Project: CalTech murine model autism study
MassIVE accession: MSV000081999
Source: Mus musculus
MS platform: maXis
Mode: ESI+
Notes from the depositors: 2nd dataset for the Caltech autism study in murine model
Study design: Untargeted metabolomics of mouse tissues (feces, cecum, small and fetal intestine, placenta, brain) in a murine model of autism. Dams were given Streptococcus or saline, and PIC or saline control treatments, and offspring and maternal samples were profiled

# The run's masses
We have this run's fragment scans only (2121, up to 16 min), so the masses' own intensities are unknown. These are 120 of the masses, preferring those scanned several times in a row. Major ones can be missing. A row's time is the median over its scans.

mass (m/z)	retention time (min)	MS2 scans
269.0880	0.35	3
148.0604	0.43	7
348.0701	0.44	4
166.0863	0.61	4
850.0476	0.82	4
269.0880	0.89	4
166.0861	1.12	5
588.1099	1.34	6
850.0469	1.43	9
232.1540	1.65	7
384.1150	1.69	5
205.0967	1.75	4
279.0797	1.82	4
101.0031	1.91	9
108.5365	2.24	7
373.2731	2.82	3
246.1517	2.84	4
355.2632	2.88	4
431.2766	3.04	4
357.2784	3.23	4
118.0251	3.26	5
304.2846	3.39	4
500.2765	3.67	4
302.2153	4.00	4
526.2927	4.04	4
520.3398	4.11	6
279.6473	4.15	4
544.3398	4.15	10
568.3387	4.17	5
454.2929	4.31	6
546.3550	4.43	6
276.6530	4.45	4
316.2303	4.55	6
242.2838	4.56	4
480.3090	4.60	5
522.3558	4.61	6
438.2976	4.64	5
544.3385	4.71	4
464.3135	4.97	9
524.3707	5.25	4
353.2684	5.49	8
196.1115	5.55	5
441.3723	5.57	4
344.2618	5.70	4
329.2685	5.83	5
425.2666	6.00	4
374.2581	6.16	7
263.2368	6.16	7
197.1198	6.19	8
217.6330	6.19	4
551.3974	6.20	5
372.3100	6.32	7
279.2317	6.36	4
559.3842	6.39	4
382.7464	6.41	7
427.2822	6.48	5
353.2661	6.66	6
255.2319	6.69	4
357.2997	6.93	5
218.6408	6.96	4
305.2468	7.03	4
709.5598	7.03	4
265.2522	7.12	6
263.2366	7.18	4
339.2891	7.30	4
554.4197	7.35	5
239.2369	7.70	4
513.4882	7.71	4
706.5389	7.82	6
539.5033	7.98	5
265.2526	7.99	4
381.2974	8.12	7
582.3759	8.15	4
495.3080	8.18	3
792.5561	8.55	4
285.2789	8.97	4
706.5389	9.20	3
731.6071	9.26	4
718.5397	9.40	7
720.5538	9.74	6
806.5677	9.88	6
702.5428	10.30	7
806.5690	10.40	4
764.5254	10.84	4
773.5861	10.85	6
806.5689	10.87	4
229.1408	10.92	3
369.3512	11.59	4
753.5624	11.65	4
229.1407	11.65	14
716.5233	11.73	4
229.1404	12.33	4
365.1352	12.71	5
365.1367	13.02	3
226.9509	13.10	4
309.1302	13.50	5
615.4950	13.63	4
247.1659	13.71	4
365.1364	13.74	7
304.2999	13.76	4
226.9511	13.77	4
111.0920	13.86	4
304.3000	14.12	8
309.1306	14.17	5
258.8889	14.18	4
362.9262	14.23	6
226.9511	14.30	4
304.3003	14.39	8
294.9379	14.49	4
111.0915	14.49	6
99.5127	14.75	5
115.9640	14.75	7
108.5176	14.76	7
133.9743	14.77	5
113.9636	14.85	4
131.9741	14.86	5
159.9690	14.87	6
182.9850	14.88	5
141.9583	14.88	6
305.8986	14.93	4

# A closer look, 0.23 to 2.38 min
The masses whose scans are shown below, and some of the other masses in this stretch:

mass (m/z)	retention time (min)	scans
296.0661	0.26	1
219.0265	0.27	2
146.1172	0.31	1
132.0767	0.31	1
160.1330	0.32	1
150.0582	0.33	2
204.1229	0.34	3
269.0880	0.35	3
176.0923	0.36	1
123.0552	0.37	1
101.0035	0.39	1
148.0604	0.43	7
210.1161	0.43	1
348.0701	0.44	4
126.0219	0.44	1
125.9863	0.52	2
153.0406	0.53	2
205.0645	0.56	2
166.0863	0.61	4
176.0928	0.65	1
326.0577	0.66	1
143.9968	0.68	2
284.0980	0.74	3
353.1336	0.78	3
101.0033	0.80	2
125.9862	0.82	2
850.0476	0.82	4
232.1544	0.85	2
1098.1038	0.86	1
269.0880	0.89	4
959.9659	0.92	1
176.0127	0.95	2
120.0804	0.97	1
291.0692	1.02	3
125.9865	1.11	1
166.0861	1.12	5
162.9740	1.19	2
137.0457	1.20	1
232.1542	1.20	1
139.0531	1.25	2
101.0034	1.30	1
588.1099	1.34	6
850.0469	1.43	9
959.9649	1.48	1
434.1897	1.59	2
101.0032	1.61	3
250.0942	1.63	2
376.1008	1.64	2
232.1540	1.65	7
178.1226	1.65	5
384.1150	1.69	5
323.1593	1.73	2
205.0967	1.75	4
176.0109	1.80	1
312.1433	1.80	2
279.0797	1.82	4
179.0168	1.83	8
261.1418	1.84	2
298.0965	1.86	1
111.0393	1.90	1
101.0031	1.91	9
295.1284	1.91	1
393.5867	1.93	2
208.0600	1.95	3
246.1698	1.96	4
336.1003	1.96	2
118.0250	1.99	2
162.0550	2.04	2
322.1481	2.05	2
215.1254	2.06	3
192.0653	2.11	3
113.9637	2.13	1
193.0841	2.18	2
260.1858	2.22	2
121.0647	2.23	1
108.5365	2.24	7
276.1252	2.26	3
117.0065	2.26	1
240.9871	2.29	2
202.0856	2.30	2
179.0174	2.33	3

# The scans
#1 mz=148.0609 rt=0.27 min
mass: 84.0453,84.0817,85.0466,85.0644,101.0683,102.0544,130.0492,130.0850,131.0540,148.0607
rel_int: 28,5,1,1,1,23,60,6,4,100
Best structure, with high confidence: glutamic acid, NC(CCC(=O)O)C(=O)O (C5H9NO4, [M+H]+). Confidence 0.90. Class: Carboxylic acids and derivatives.
Structure candidates for C5H9NO4 [M+H]+, most likely first: glutamic acid, NC(CCC(=O)O)C(=O)O: 90%; other: 10%
Peaks: m/z 84.0453 C4H6NO+ (CH2O2 + H2O lost); m/z 102.0544 C4H8NO2+ (CH2O2 lost); m/z 130.0492 C5H8NO3+ (H2O lost); m/z 148.0607 precursor

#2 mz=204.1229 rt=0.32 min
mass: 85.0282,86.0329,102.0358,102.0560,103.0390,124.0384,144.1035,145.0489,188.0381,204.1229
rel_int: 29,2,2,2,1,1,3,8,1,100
Best structure, with high confidence: Acetylcarnitine, CC(=O)OC(CC(=O)O)C[N+](C)(C)C (C9H18NO4, [M]+). Confidence 0.91.
Structure candidates for C9H18NO4 [M]+, most likely first: Acetylcarnitine, CC(=O)OC(CC(=O)O)C[N+](C)(C)C: 91%; other: 9%
Peaks: m/z 85.0282 C4H5O2+ acylcarnitine marker; m/z 102.0560 C4H8NO2+; m/z 124.0384 C6H6NO2+; m/z 145.0489 C6H9O4+ from *CC(CC(=O)O)OC(C)=O; m/z 204.1229 precursor

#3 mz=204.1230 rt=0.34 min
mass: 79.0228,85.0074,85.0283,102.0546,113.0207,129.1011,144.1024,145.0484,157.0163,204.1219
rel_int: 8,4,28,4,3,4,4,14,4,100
Composition C9H18NO4+; not identified further. Confidence 1.00.
Peaks: m/z 85.0283 C4H5O2+; m/z 102.0546 C4H8NO2+; m/z 144.1024 C7H14NO2+ (C2H4O2 lost); m/z 145.0484 C6H9O4+ (C3H9N lost); m/z 204.1219 precursor

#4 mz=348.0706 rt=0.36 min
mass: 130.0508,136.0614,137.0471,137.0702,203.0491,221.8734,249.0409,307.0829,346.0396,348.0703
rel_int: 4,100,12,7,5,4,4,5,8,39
[M+H]+ of C10H14N5O7P: adenosine 5'-monophosphate, Nc1ncnc2c1ncn2C1OC(COP(=O)(O)O)C(O)C1O, or an isomer much like it. Confidence 0.93.
Structure candidates for C10H14N5O7P [M+H]+, most likely first: adenosine 5'-monophosphate, Nc1ncnc2c1ncn2C1OC(COP(=O)(O)O)C(O)C1O: 45%; 3'-AMP, Nc1ncnc2c1ncn2C1OC(CO)C(OP(=O)(O)O)C1O: 13%; 7-(5-O-phosphono-ribofuranosyl)-7H-purin-2-amine, N=c1nc2ncn(C3OC(COP(=O)(O)O)C(O)C3O)c2c[nH]1: 10%; 2'-Adenylic acid, Nc1ncnc2c1ncn2C1OC(CO)C(O)C1OP(=O)(O)O: 9%; Nc1ncnc2c1ncn2C1(O)OCC(OCP(=O)(O)O)C1O: 7%; other: 16%
Peaks: m/z 130.0508 C5H8NO3+; m/z 137.0702 C7H9N2O+; m/z 348.0703 precursor

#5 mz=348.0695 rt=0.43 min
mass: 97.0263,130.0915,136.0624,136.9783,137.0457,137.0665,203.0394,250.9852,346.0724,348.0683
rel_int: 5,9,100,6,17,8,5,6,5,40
[M+H]+ of C10H14N5O7P: adenosine 5'-monophosphate, Nc1ncnc2c1ncn2C1OC(COP(=O)(O)O)C(O)C1O, or an isomer much like it. Confidence 0.93.
Structure candidates for C10H14N5O7P [M+H]+, most likely first: adenosine 5'-monophosphate, Nc1ncnc2c1ncn2C1OC(COP(=O)(O)O)C(O)C1O: 46%; 2'-Adenylic acid, Nc1ncnc2c1ncn2C1OC(CO)C(O)C1OP(=O)(O)O: 13%; 3'-AMP, Nc1ncnc2c1ncn2C1OC(CO)C(OP(=O)(O)O)C1O: 11%; 7-(5-O-phosphono-ribofuranosyl)-7H-purin-2-amine, N=c1nc2ncn(C3OC(COP(=O)(O)O)C(O)C3O)c2c[nH]1: 10%; Alpha-adenosine monophosphate, Nc1ncnc2ncn(C3OC(COP(=O)(O)O)C(O)C3O)c12: 3%; other: 17%

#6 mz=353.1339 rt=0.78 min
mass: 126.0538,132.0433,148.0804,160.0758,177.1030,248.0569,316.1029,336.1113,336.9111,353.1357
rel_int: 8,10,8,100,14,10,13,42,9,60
Composition C16H21N2O7+; not identified further. Confidence 0.98.
Peaks: m/z 126.0538 C6H8NO2+; m/z 132.0433 C8H6NO+; m/z 160.0758 C10H10NO+; m/z 177.1030 C10H13N2O+; m/z 248.0569 C12H10NO5+; m/z 316.1029 C16H16N2O5+•; m/z 353.1357 precursor

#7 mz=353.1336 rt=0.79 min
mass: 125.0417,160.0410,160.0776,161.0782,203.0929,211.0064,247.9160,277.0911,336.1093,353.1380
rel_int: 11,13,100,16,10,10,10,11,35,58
Precursor loses NH3 to 336.1093. No formula scored well. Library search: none.

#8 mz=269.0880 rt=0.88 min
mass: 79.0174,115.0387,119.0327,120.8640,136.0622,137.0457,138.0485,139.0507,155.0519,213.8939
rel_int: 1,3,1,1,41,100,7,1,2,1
Best structure, with high confidence: Inosine, O=c1nc[nH]c2c1ncn2C1OC(CO)C(O)C1O (C10H12N4O5, [M+H]+). Confidence 0.91.
Structure candidates for C10H12N4O5 [M+H]+, most likely first: Inosine, O=c1nc[nH]c2c1ncn2C1OC(CO)C(O)C1O: 91%; other: 9%
Peaks: m/z 136.0622 C7H8N2O+•; m/z 137.0457 C5H5N4O+ from *n1cnc2c(=O)nc[nH]c21

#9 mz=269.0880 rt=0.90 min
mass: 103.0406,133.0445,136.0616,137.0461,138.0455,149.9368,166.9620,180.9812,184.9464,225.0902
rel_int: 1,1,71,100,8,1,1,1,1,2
Best structure, with high confidence: Inosine, O=c1nc[nH]c2c1ncn2C1OC(CO)C(O)C1O (C10H12N4O5, [M+H]+). Confidence 0.90. Class: Purine nucleosides.
Structure candidates for C10H12N4O5 [M+H]+, most likely first: Inosine, O=c1nc[nH]c2c1ncn2C1OC(CO)C(O)C1O: 90%; other: 10%
Peaks: m/z 136.0616 C4H10NO4+; m/z 137.0461 C5H5N4O+ from *n1cnc2c(=O)nc[nH]c21

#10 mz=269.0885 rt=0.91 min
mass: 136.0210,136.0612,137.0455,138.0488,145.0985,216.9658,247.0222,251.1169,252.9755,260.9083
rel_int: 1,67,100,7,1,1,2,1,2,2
Best structure, with high confidence: Inosine, O=c1nc[nH]c2c1ncn2C1OC(CO)C(O)C1O (C10H12N4O5, [M+H]+). Confidence 0.90.
Structure candidates for C10H12N4O5 [M+H]+, most likely first: Inosine, O=c1nc[nH]c2c1ncn2C1OC(CO)C(O)C1O: 90%; other: 10%
Peaks: m/z 136.0612 C4H10NO4+; m/z 137.0455 C5H5N4O+ from *n1cnc2c(=O)nc[nH]c21

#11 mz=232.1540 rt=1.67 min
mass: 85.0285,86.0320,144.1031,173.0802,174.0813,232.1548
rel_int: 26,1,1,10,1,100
C11H21NO4, seen as [M+H]+: CAR 4:0. The spectrum gives chain length, not branching or attachment site.
Peaks: m/z 85.0285 C4H5O2+; m/z 144.1031 C7H14NO2+ (C4H8O2 lost); m/z 173.0802 C8H13O4+ (C3H9N lost); m/z 232.1548 precursor

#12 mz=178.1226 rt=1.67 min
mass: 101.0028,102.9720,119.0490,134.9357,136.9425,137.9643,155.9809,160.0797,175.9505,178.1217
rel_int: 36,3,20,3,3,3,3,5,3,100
Tentative composition C11H16NO+. This scan alone may not settle the call.

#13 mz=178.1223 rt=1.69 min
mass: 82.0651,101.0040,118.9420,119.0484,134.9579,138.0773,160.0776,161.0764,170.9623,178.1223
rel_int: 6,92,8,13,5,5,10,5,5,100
Composition C11H16NO+; not identified further. This scan alone may not settle the call.

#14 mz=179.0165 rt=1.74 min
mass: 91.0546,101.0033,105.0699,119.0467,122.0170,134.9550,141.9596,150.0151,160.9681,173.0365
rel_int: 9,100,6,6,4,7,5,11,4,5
Tentative composition C4H12NaO2S2+. This scan alone may not settle the call. Confidence 0.76.
Peaks: m/z 101.0033 C2H6NaOS+ (C2H6OS lost); m/z 134.9550 CH4NaO2S2+ (C3H8 lost)

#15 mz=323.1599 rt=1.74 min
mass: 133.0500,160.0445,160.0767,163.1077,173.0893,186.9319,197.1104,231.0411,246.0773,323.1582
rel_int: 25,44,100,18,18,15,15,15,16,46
Tentative composition C16H23N2O5+.

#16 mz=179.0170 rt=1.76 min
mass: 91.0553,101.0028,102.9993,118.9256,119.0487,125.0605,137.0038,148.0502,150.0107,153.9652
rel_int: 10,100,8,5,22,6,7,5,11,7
Tentative composition C4H12NaO2S2+. This scan alone may not settle the call. Confidence 0.75.
Peaks: m/z 101.0028 C2H6NaOS+ (C2H6OS lost)

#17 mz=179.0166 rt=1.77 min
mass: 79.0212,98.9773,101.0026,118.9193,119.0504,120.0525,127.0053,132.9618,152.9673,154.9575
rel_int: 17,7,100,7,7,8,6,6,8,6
Tentative composition C4H12NaO2S2+. This scan alone may not settle the call. Confidence 0.77.
Peaks: m/z 79.0212 C2H7OS+ (C2H5NaOS lost); m/z 101.0026 C2H6NaOS+ (C2H6OS lost)

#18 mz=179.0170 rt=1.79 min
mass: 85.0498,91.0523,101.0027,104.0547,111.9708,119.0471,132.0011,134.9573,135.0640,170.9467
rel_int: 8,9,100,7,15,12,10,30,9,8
Tentative composition C4H12NaO2S2+. This scan alone may not settle the call. Confidence 0.78.
Peaks: m/z 101.0027 C2H6NaOS+ (C2H6OS lost)

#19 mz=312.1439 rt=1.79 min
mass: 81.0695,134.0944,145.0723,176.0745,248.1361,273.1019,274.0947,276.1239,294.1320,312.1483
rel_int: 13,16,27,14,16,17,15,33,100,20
Ion C15H22NO6+, likely [M+H]+ of C15H21NO6; structure open. Confidence 0.71.
Peaks: m/z 81.0695 C6H9+; m/z 276.1239 C15H18NO4+ (2 H2O lost); m/z 294.1320 C15H20NO5+ (H2O lost)

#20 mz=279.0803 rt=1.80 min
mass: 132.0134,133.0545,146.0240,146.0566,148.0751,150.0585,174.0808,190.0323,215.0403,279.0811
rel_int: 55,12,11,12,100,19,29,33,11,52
Tentatively O=C(O)C1CSC(Cc2c[nH]c3ccc(O)cc23)N1 (C13H14N2O3S, [M+H]+). Confidence 0.53.
Structure candidates for C13H14N2O3S [M+H]+, most likely first: O=C(O)C1CSC(Cc2c[nH]c3ccc(O)cc23)N1: 53%; other: 47%
Peaks: m/z 148.0751 C9H10NO+; m/z 190.0323 C10H8NOS+ (C3H7NO2 lost); m/z 215.0403 C12H9NOS+•; m/z 279.0811 precursor

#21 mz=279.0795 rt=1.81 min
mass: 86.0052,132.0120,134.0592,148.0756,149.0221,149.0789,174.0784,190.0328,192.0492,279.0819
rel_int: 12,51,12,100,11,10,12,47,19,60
Tentatively O=C(O)C1CSC(Cc2c[nH]c3ccc(O)cc23)N1 (C13H14N2O3S, [M+H]+). Confidence 0.64.
Structure candidates for C13H14N2O3S [M+H]+, most likely first: O=C(O)C1CSC(Cc2c[nH]c3ccc(O)cc23)N1: 64%; other: 36%
Peaks: m/z 86.0052 C3H4NS+; m/z 132.0120 C4H6NO2S+; m/z 134.0592 C8H8NO+; m/z 148.0756 C9H10NO+; m/z 149.0221 C8H5O3+; m/z 174.0784 C10H10N2O+•; m/z 190.0328 C10H8NOS+ (C3H7NO2 lost); m/z 192.0492 C10H10NOS+ (C3H5NO2 lost); m/z 279.0819 precursor

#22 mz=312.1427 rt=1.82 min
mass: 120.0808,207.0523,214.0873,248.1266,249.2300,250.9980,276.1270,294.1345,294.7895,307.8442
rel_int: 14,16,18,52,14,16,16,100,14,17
Tentative composition C15H22NO6+.

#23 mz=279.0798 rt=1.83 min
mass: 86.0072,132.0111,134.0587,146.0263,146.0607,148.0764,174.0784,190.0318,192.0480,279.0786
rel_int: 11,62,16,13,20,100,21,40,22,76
Tentatively O=C(O)C1CSC(Cc2c[nH]c3ccc(O)cc23)N1 (C13H14N2O3S, [M+H]+). Confidence 0.66. Class: Carboxylic acids and derivatives.
Structure candidates for C13H14N2O3S [M+H]+, most likely first: O=C(O)C1CSC(Cc2c[nH]c3ccc(O)cc23)N1: 66%; other: 34%
Peaks: m/z 86.0072 C3H4NS+; m/z 132.0111 C4H6NO2S+; m/z 146.0263 C5H8NO2S+; m/z 146.0607 C9H8NO+; m/z 148.0764 C9H10NO+; m/z 174.0784 C10H10N2O+•; m/z 190.0318 C10H8NOS+ (C3H7NO2 lost); m/z 192.0480 C10H10NOS+ (C3H5NO2 lost); m/z 279.0786 precursor

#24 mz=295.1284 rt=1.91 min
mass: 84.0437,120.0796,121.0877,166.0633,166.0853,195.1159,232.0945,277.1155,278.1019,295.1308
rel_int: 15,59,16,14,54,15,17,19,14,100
Best structure, with high confidence: Glutamylphenylalanine, NC(CCC(=O)NC(Cc1ccccc1)C(=O)O)C(=O)O (C14H18N2O5, [M+H]+). Confidence 1.00. Class: Carboxylic acids and derivatives.
Structure candidates for C14H18N2O5 [M+H]+, most likely first: Glutamylphenylalanine, NC(CCC(=O)NC(Cc1ccccc1)C(=O)O)C(=O)O: 100%; other: 0%
Peaks: m/z 84.0437 C4H6NO+; m/z 120.0796 C8H10N+ phenylalanine immonium; m/z 121.0877 C8H11N+•; m/z 166.0633 C9H10O3+•; m/z 166.0853 C9H12NO2+ from *NC(Cc1ccccc1)C(=O)O; m/z 278.1019 C14H16NO5+ (NH3 lost); m/z 295.1308 precursor

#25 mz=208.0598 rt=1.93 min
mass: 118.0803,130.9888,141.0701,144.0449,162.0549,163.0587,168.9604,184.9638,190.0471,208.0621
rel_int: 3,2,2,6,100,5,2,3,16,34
Ion C10H10NO4+, likely [M+H]+ of C10H9NO4; structure open. This scan alone may not settle the call. Confidence 0.85.
Peaks: m/z 144.0449 C9H6NO+ (CH2O2 + H2O lost); m/z 162.0549 C9H8NO2+ (CH2O2 lost); m/z 208.0621 precursor

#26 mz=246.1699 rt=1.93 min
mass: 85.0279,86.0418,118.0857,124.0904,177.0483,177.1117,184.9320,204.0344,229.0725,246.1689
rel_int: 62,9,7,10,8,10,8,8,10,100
Composition C12H24NO4+; not identified further.

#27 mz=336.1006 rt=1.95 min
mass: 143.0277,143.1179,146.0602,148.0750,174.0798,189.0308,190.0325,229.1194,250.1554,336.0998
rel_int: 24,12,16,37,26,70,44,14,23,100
Ion C15H18N3O4S+, likely [M+H]+ of C15H17N3O4S; structure open. Confidence 0.75.
Structure candidates for C15H17N3O4S [M+H]+, most likely first: O=C(O)CNC(=O)C1CSC(Cc2c[nH]c3ccc(O)cc23)N1 (in silico): 13%; other: 87%
Peaks: m/z 143.0277 C5H7N2OS+; m/z 146.0602 C9H8NO+; m/z 148.0750 C9H10NO+; m/z 174.0798 C10H10N2O+•; m/z 189.0308 C9H5N2O3+; m/z 190.0325 C10H8NOS+; m/z 336.0998 precursor

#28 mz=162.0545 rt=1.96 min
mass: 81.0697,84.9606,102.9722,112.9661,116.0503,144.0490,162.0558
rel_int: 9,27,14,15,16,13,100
Ion C9H8NO2+, likely [M+H]+ of C9H7NO2; structure open.

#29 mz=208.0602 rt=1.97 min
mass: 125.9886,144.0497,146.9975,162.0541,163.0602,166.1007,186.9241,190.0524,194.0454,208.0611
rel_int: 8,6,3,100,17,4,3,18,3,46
Ion C10H10NO4+, likely [M+H]+ of C10H9NO4; structure open. This scan alone may not settle the call. Confidence 0.85.
Peaks: m/z 162.0541 C9H8NO2+ (CH2O2 lost); m/z 208.0611 precursor

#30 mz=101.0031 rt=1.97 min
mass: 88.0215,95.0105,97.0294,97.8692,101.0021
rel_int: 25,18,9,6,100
Tentative composition C2H6NaOS+. May be an in-source fragment.

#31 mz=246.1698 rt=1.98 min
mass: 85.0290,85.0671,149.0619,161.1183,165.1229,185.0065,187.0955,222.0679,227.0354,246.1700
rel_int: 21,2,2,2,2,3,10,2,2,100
Composition C12H24NO4+; not identified further. Confidence 0.99.
Peaks: m/z 85.0290 C4H5O2+; m/z 161.1183 C8H17O3+ (C4H7NO lost); m/z 187.0955 C9H15O4+ (C3H9N lost); m/z 246.1700 precursor

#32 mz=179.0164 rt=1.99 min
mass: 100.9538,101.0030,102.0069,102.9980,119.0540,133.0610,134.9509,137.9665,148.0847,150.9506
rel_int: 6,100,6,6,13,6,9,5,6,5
Tentative composition C4H12NaO2S2+. This scan alone may not settle the call. Confidence 0.78.
Peaks: m/z 101.0030 C2H6NaOS+ (C2H6OS lost)

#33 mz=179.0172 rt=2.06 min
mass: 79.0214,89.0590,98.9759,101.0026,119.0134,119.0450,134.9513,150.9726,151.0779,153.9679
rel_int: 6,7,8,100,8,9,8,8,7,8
Tentative composition C4H12NaO2S2+. This scan alone may not settle the call. Confidence 0.78.
Peaks: m/z 79.0214 C2H7OS+ (C2H5NaOS lost); m/z 89.0590 C4H9O2+; m/z 101.0026 C2H6NaOS+ (C2H6OS lost)

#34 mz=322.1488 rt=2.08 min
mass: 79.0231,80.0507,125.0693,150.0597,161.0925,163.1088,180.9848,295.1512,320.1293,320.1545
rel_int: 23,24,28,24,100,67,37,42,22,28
Small ions: 80.0507 C5H6N+. No formula scored well. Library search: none.

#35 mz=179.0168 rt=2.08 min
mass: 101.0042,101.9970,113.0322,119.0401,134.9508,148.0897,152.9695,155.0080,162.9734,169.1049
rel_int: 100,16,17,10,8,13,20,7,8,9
Tentative composition C4H12NaO2S2+. This scan alone may not settle the call. Confidence 0.72.
Peaks: m/z 101.0042 C2H6NaOS+ (C2H6OS lost)

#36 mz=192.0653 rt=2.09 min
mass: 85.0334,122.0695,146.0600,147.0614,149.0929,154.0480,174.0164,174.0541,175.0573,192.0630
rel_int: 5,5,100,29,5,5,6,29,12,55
Precursor loses H2O to 174.0541, CH2O2 to 146.0600. Ranked ion formulas (unconfirmed): C10H10NO3+, score 0.93. The first would be C10H9NO3 as [M+H]+. If C10H10NO3+: peaks explained: 174.0541 C10H8NO2+, 146.0600 C9H8NO+. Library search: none.

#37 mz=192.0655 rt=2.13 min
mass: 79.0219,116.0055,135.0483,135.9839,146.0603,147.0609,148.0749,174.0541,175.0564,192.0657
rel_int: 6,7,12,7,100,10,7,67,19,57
Ion C10H10NO3+, likely [M+H]+ of C10H9NO3; structure open. This scan alone may not settle the call. Confidence 0.93.
Structure candidates for C10H9NO3 [M+H]+, most likely first: (2-oxo-2,3-dihydro-1H-indol-3-yl)acetic acid, O=C(O)CC1C(O)=Nc2ccccc21: 35%; other: 65%
Peaks: m/z 146.0603 C9H8NO+ (CH2O2 lost); m/z 148.0749 C9H10NO+ (CO2 lost); m/z 174.0541 C10H8NO2+ (H2O lost); m/z 192.0657 precursor

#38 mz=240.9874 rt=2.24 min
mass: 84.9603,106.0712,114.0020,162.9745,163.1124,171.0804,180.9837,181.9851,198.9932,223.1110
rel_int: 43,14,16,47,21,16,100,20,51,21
No formula scored well. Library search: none.

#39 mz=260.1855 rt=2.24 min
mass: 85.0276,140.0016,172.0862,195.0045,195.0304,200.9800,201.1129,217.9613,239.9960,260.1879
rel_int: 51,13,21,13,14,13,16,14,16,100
Tentative composition C13H26NO4+.

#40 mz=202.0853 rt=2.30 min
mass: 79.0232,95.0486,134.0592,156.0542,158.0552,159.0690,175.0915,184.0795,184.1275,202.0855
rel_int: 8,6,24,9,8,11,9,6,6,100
Tentative composition C12H12NO2+. This scan alone may not settle the call.

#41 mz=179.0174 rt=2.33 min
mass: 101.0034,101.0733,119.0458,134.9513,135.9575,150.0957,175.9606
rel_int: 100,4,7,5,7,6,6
Tentative composition C4H12NaO2S2+. This scan alone may not settle the call. Confidence 0.70.
Peaks: m/z 101.0034 C2H6NaOS+ (C2H6OS lost)

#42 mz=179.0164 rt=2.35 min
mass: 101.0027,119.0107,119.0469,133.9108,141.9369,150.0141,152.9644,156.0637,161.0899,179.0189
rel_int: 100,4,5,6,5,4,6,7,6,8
Tentative composition C4H12NaO2S2+. This scan alone may not settle the call. Confidence 0.65.
Peaks: m/z 101.0027 C2H6NaOS+ (C2H6OS lost); m/z 179.0189 precursor

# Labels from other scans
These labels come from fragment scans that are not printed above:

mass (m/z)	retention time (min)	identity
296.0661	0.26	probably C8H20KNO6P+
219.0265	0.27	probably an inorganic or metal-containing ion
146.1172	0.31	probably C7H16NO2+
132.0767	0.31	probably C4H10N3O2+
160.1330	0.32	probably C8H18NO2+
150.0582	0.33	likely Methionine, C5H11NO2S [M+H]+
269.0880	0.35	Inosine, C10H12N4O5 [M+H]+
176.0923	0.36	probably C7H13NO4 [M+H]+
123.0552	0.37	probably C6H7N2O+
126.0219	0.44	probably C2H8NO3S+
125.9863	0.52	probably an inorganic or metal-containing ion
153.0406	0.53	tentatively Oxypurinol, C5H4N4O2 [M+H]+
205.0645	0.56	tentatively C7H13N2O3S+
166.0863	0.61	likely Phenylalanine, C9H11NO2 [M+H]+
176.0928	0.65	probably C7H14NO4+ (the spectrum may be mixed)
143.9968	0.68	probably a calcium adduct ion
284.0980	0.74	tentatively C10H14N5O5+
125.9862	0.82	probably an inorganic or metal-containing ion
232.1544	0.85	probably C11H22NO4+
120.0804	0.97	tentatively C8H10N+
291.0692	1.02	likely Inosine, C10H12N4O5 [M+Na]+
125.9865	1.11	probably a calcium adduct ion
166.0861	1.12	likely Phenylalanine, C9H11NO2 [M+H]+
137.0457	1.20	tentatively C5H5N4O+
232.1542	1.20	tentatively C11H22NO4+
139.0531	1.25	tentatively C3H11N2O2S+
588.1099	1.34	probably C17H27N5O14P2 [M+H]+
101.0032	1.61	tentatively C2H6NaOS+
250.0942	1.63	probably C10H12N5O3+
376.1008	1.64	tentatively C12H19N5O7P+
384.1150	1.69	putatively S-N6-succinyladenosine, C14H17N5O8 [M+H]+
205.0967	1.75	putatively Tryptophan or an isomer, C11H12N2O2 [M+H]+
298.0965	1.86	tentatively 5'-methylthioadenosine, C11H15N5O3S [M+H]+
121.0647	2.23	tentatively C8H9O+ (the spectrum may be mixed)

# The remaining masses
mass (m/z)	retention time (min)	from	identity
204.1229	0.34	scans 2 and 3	Acetylcarnitine, C9H18NO4 [M]+
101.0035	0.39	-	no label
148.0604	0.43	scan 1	glutamic acid, C5H9NO4 [M+H]+
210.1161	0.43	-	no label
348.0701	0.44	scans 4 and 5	adenosine 5'-monophosphate or an isomer, C10H14N5O7P [M+H]+
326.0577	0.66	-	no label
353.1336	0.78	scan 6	C16H21N2O7+
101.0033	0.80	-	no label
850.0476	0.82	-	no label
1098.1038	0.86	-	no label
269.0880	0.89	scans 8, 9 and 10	Inosine, C10H12N4O5 [M+H]+
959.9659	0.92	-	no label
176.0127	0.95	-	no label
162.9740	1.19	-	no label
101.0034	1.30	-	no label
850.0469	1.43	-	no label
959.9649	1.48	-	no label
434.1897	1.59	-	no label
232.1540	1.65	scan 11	putatively CAR 4:0, C11H21NO4 [M+H]+
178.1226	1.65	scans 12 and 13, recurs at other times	tentatively C11H16NO+ (perhaps background, or a peak's tail)
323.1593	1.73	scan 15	tentatively C16H23N2O5+
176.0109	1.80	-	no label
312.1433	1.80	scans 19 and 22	probably C15H21NO6 [M+H]+
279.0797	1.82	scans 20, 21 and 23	tentatively O=C(O)C1CSC(Cc2c[nH]c3ccc(O)cc23)N1, C13H14N2O3S [M+H]+
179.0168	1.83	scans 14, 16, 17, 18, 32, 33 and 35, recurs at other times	tentatively C4H12NaO2S2+ (perhaps background, or a peak's tail)
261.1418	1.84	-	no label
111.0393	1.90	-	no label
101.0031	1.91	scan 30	tentatively C2H6NaOS+
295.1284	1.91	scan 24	Glutamylphenylalanine, C14H18N2O5 [M+H]+
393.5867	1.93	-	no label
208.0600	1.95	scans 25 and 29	probably C10H9NO4 [M+H]+
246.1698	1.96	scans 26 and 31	probably C12H24NO4+
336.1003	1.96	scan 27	probably C15H17N3O4S [M+H]+
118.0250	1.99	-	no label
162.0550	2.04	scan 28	probably C9H7NO2 [M+H]+
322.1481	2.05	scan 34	no label
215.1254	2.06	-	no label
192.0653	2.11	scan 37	probably C10H9NO3 [M+H]+
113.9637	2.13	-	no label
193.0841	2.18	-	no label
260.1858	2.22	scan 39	tentatively C13H26NO4+
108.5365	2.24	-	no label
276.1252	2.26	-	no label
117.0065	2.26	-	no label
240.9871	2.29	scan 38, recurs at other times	no label (perhaps background, or a peak's tail)
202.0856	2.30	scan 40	tentatively C12H12NO2+
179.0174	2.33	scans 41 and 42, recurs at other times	tentatively C4H12NaO2S2+ (perhaps background, or a peak's tail)